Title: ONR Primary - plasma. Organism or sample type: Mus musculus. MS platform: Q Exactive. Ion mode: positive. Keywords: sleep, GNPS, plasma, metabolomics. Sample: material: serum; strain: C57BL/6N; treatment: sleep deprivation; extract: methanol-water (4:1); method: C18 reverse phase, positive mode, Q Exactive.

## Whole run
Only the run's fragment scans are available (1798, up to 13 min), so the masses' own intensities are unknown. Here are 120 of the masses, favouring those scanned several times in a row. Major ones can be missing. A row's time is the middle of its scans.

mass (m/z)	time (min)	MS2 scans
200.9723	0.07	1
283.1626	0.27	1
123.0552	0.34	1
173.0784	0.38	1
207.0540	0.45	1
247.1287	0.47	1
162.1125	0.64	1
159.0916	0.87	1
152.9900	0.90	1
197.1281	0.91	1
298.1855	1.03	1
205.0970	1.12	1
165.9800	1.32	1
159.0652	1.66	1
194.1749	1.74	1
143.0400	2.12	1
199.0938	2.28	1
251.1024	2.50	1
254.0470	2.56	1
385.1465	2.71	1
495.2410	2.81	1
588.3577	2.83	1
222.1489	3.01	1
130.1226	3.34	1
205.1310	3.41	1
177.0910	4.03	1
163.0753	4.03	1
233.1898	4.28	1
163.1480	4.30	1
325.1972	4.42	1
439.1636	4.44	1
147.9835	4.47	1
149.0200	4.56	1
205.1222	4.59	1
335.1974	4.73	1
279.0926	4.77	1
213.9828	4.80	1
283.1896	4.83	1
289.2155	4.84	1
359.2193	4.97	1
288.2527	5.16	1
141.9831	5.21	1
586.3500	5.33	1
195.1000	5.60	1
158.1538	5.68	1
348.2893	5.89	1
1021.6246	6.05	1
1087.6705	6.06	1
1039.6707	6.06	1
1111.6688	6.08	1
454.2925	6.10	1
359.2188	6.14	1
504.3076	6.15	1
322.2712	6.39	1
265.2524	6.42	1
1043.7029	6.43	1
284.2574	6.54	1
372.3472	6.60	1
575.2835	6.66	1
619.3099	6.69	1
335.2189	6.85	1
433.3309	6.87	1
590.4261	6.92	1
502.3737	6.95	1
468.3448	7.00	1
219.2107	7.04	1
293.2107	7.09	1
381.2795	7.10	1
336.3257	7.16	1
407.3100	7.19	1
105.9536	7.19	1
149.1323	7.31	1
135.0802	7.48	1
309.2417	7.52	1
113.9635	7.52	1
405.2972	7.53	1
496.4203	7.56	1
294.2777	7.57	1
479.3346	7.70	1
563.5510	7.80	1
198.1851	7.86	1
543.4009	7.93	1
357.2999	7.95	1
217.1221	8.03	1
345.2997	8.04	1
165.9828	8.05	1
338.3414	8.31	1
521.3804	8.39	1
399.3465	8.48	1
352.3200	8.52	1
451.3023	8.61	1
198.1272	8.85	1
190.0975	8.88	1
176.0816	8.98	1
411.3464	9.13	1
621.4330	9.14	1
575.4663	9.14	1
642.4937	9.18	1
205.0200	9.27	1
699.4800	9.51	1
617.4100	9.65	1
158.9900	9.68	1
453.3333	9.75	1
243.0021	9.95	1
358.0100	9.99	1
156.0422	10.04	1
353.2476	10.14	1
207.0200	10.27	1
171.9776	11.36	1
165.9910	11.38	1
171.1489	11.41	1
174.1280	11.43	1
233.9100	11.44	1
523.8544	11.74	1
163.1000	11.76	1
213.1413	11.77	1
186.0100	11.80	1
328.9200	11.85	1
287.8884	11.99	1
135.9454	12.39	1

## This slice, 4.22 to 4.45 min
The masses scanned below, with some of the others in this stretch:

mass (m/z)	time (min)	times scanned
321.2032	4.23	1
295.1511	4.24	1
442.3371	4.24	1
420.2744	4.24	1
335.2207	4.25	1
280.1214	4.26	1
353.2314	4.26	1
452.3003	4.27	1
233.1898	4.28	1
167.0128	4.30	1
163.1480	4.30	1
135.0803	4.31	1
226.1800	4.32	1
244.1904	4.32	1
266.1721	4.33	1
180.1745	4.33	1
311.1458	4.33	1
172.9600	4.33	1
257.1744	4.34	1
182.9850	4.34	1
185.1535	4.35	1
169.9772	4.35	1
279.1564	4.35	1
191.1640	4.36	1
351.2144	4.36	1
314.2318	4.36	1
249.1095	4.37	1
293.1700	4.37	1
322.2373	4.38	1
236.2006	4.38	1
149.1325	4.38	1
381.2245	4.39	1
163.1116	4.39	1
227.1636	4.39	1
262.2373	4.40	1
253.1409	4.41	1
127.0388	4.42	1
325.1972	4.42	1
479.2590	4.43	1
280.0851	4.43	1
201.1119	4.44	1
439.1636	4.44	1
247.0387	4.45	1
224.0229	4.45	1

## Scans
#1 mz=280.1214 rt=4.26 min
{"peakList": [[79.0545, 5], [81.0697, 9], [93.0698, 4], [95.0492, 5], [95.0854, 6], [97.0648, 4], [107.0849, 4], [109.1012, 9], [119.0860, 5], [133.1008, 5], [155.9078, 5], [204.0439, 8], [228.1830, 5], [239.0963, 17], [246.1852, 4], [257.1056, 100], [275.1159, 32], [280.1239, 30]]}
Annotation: By mass alone: 109.1012 C8H13+, 95.0854 C7H11+, 95.0492 C6H7O+, 81.0697 C6H9+.

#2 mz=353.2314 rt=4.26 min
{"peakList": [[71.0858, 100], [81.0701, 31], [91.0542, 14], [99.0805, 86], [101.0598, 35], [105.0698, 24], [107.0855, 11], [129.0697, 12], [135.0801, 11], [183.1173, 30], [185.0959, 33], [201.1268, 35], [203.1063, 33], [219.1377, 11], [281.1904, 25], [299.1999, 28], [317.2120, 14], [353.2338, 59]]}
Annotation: C20H33O5+; most likely C20H32O5 as [M+H]+. No structure assigned.
Fragment ions:
71.0858: C5H11+
81.0701: C6H9+
91.0542: C7H7+
99.0805: C6H11O+
101.0598: C5H9O2+
105.0698: C8H9+
107.0855: C8H11+
129.0697: C10H9+
135.0801: C9H11O+
183.1173: C14H15+
185.0959: C13H13O+
219.1377: C14H19O2+
281.1904: C20H25O+
299.1999: C20H27O2+ loss of 3 H2O
317.2120: C20H29O3+ loss of 2 H2O
353.2338: C20H33O5+ (precursor)

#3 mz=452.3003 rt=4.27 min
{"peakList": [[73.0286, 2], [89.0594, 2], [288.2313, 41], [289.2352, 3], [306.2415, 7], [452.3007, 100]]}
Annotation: Best ion formula, uncertain: C25H42NO6+. A better scan would help confirm this.
Fragment ions:
73.0286: C3H5O2+
288.2313: C19H30NO+
306.2415: C19H32NO2+
452.3007: C25H42NO6+ (precursor)

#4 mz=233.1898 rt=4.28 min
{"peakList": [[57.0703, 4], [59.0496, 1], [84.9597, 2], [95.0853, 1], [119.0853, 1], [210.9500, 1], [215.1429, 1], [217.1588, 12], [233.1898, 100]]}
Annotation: Composition C16H25O+; not identified further.
Fragment ions:
57.0703: C4H9+
59.0496: C3H7O+
95.0853: C7H11+
119.0853: C9H11+
217.1588: C15H21O+ loss of CH4
233.1898: C16H25O+ (precursor)

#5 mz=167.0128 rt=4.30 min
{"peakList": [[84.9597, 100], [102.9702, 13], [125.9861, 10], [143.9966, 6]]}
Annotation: Reads as inorganic or metal-containing ion.

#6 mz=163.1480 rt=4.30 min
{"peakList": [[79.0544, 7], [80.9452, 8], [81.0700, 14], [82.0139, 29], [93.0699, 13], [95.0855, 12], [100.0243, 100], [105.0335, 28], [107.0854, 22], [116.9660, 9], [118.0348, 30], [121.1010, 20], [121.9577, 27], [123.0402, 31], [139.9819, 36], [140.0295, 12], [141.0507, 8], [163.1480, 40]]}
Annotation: Composition C12H19+; not identified further. Possibly formed in the source. Some main peaks are unassigned, so the spectrum may be mixed.

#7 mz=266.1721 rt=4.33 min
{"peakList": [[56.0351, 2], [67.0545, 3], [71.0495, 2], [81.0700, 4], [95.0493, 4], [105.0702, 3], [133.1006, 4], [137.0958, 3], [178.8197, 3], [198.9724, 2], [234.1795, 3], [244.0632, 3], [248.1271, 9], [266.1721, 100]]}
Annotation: Best ion formula, uncertain: C13H25NNaO3+. Another ion of the same compound would help confirm this.

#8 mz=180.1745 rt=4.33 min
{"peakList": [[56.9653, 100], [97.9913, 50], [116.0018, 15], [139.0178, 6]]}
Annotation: Composition C12H22N+; not identified further. Possibly formed in the source. Some main peaks are unassigned, so the spectrum may be mixed.

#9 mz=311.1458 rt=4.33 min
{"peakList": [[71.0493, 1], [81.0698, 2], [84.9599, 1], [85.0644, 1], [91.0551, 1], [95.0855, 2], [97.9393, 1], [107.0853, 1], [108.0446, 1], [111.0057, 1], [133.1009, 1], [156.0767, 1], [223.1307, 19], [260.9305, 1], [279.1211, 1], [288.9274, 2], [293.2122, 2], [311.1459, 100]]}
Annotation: Best ion formula, uncertain: C14H24NaO6+.
Fragment ions:
71.0493: C4H7O+
81.0698: C6H9+
85.0644: C5H9O+
91.0551: C7H7+
95.0855: C7H11+
107.0853: C8H11+
111.0057: C3H4NaO3+
133.1009: C10H13+
223.1307: C11H20NaO3+ loss of C3H4O3
279.1211: C13H20NaO5+ loss of CH4O
311.1459: C14H24NaO6+ (precursor)

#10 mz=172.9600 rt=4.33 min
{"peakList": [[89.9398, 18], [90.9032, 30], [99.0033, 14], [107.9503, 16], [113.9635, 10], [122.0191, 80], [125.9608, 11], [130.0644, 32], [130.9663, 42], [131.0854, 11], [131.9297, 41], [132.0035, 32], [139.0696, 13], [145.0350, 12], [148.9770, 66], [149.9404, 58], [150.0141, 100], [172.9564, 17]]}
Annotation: Reads as inorganic or metal-containing ion.

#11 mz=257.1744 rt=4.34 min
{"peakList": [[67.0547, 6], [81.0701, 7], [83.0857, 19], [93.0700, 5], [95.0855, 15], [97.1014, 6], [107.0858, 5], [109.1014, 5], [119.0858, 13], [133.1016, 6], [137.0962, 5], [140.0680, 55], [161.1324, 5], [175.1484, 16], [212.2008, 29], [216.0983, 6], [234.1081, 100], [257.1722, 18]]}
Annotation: Composition C14H25O4+; not identified further. Another ion of the same compound would help confirm this. Some main peaks are unassigned, so the spectrum may be mixed.

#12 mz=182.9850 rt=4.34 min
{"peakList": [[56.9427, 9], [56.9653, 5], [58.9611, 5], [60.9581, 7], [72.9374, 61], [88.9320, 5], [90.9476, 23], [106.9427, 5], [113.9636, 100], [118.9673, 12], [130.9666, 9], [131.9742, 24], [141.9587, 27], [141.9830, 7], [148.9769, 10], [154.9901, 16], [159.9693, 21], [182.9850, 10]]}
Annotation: Reads as inorganic or metal-containing ion.

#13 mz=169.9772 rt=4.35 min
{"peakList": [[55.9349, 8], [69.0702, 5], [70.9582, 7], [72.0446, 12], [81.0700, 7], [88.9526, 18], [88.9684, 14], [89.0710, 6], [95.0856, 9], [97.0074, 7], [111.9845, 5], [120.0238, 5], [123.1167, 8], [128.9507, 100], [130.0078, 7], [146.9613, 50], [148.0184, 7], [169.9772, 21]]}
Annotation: Reads as inorganic or metal-containing ion.

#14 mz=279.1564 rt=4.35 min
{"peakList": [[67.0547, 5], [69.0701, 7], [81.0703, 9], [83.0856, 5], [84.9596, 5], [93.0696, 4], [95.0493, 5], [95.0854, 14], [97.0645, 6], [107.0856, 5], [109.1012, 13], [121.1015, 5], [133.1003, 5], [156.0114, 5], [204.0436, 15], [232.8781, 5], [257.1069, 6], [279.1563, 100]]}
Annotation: C14H24NaO4+; most likely C14H24O4 as [M+Na]+. No structure assigned.
Fragment ions:
67.0547: C5H7+
69.0701: C5H9+
81.0703: C6H9+
83.0856: C6H11+
93.0696: C7H9+
95.0493: C6H7O+
95.0854: C7H11+
97.0645: C6H9O+
107.0856: C8H11+
109.1012: C8H13+
121.1015: C9H13+
133.1003: C10H13+
279.1563: C14H24NaO4+ (precursor)

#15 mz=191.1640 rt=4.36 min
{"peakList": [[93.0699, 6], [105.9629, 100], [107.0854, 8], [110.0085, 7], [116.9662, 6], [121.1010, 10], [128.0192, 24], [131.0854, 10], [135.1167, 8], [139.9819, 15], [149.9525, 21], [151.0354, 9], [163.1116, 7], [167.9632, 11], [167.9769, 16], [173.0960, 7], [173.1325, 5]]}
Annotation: Best ion formula, uncertain: C10H23O3+. This spectrum alone may not be enough to confirm it. Some main peaks are unassigned, so the spectrum may be mixed.

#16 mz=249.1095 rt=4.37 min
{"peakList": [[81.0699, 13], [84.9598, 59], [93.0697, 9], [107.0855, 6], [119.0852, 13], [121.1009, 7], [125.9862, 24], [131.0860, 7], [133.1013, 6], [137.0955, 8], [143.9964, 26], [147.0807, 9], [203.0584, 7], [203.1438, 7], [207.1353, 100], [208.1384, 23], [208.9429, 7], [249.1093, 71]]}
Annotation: By mass alone: 133.1013 C10H13+, 121.1009 C9H13+, 119.0852 C9H11+, 107.0855 C8H11+, 93.0697 C7H9+, 81.0699 C6H9+.

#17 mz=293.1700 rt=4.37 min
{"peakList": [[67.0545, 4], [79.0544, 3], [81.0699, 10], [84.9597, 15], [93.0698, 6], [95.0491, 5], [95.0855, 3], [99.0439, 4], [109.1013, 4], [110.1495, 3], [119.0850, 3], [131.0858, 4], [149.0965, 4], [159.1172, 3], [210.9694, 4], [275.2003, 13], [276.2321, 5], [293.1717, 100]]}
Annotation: By mass alone: 159.1172 C12H15+, 149.0965 C10H13O+, 131.0858 C10H11+, 109.1013 C8H13+, 99.0439 C5H7O2+, 95.0855 C7H11+, 95.0491 C6H7O+, 93.0698 C7H9+, 81.0699 C6H9+, 79.0544 C6H7+, 67.0545 C5H7+.

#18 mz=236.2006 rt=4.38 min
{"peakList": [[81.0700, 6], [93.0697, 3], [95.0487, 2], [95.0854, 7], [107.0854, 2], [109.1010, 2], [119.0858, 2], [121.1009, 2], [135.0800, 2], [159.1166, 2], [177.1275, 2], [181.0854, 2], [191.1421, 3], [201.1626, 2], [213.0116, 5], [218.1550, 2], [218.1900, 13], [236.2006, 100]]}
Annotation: Composition C15H26NO+; not identified further.
Fragment ions:
81.0700: C6H9+
93.0697: C7H9+
95.0487: C6H7O+
95.0854: C7H11+
107.0854: C8H11+
109.1010: C8H13+
119.0858: C9H11+
121.1009: C9H13+
135.0800: C9H11O+
159.1166: C12H15+
177.1275: C12H17O+ loss of C3H9N
191.1421: C13H19O+ loss of C2H7N
218.1900: C15H24N+ loss of H2O
236.2006: C15H26NO+ (precursor)

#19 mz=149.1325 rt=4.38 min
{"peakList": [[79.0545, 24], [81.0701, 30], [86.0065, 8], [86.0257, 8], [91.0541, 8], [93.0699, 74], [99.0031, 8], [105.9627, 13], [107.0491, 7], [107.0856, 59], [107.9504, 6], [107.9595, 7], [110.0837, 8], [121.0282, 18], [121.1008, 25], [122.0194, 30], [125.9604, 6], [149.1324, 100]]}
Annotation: Composition C11H17+; not identified further. A better scan would help confirm this.
Fragment ions:
79.0545: C6H7+ loss of C5H10
81.0701: C6H9+ loss of C5H8
91.0541: C7H7+ loss of C4H10
93.0699: C7H9+ loss of C4H8
107.0856: C8H11+ loss of C3H6
121.1008: C9H13+ loss of C2H4
149.1324: C11H17+ (precursor)

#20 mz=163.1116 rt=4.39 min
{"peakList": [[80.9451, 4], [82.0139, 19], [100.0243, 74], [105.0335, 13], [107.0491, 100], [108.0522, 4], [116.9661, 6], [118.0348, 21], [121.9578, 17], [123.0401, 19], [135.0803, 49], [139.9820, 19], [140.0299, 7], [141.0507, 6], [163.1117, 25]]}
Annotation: Best ion formula, uncertain: C11H15O+.

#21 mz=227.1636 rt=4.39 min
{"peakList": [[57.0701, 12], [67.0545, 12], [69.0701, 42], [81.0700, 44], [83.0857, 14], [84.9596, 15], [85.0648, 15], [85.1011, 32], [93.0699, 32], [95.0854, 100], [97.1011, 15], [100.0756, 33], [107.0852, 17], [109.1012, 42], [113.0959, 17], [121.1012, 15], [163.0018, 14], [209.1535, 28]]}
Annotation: C13H23O3+; most likely C13H22O3 as [M+H]+. No structure assigned.
Chance of each structure for C13H22O3 [M+H]+:
0.14 4-[(2R)-2-hydroxyoctyl]-2-methyl-2H-furan-5-one, CCCCCCC(O)CC1=CC(C)OC1=O
0.86 something else
Fragment ions:
57.0701: C4H9+
67.0545: C5H7+
69.0701: C5H9+
81.0700: C6H9+
83.0857: C6H11+
85.0648: C5H9O+
85.1011: C6H13+
93.0699: C7H9+
95.0854: C7H11+
97.1011: C7H13+
107.0852: C8H11+
109.1012: C8H13+
113.0959: C7H13O+
121.1012: C9H13+
209.1535: C13H21O2+ loss of H2O

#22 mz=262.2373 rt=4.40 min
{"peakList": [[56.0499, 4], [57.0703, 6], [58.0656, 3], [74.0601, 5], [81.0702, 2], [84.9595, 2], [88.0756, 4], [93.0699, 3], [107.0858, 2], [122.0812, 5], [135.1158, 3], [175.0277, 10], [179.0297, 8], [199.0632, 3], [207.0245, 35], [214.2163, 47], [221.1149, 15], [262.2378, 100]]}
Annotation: Composition C14H32NO3+; not identified further. A better scan would help confirm this.

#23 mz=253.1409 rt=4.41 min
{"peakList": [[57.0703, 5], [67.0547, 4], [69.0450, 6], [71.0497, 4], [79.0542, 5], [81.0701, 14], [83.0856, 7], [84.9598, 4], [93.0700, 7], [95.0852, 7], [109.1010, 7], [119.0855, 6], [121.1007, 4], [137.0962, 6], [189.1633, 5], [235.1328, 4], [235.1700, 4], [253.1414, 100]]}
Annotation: Composition C12H22NaO4+; not identified further. Another ion of the same compound would help confirm this.
Fragment ions:
57.0703: C4H9+
67.0547: C5H7+
71.0497: C4H7O+
79.0542: C6H7+
81.0701: C6H9+
83.0856: C6H11+
93.0700: C7H9+
95.0852: C7H11+
109.1010: C8H13+
119.0855: C9H11+
121.1007: C9H13+
137.0962: C9H13O+
253.1414: C12H22NaO4+ (precursor)

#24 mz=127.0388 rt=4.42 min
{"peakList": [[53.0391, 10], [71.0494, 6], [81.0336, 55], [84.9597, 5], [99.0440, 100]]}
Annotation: Composition C6H7O3+; not identified further.
Fragment ions:
53.0391: C4H5+ loss of C2H2O3
71.0494: C4H7O+ loss of C2O2
81.0336: C5H5O+ loss of CH2O2
99.0440: C5H7O2+ loss of CO

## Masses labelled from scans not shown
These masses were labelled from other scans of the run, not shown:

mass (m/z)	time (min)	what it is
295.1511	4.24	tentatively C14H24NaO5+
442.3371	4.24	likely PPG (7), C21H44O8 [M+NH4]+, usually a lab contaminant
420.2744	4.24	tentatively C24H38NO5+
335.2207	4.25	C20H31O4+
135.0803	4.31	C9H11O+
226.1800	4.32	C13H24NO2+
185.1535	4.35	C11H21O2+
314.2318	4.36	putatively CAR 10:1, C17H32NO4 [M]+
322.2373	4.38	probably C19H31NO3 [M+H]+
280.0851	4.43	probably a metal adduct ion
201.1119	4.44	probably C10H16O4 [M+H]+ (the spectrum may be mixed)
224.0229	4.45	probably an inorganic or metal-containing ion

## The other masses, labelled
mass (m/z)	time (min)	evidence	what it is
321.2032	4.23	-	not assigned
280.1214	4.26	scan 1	not assigned
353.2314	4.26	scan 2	probably C20H32O5 [M+H]+
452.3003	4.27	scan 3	tentatively C25H42NO6+
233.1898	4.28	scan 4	C16H25O+
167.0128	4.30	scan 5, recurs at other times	probably an inorganic or metal-containing ion (perhaps background, or a peak's tail)
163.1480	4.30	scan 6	probably C12H19+ (the spectrum may be mixed)
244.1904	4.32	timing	probably [M+NH4]+ of the molecule that gives 227.1636 (C13H22O3)
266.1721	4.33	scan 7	tentatively C13H25NNaO3+
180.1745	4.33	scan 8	probably C12H22N+ (the spectrum may be mixed)
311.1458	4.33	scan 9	tentatively C14H24NaO6+
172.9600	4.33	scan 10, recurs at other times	probably an inorganic or metal-containing ion (perhaps background, or a peak's tail)
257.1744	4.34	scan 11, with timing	probably [M+H]+ of the molecule that gives 279.1564 (C14H24O4)
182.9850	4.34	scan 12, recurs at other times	probably an inorganic or metal-containing ion (perhaps background, or a peak's tail)
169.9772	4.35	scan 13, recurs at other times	probably an inorganic or metal-containing ion (perhaps background, or a peak's tail)
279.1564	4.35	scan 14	probably C14H24O4 [M+Na]+
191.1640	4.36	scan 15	tentatively C10H23O3+ (the spectrum may be mixed)
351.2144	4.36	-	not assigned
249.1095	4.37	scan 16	not assigned
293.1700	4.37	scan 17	not assigned
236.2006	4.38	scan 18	C15H26NO+
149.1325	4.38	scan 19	probably C11H17+
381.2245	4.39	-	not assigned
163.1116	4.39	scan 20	tentatively C11H15O+
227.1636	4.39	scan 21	probably C13H22O3 [M+H]+
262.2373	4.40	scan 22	probably C14H32NO3+
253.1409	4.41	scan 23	probably C12H22NaO4+
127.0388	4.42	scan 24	C6H7O3+
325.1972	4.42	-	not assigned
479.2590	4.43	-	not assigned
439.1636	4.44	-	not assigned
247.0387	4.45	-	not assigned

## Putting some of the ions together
- At 4.35 min, 2 masses probably come from one molecule, C14H24O4: 279.1564 [M+Na]+ and 257.1744 [M+H]+.
- At 4.39 min, 2 masses probably come from one molecule, C13H22O3: 227.1636 [M+H]+ and 244.1904 [M+NH4]+.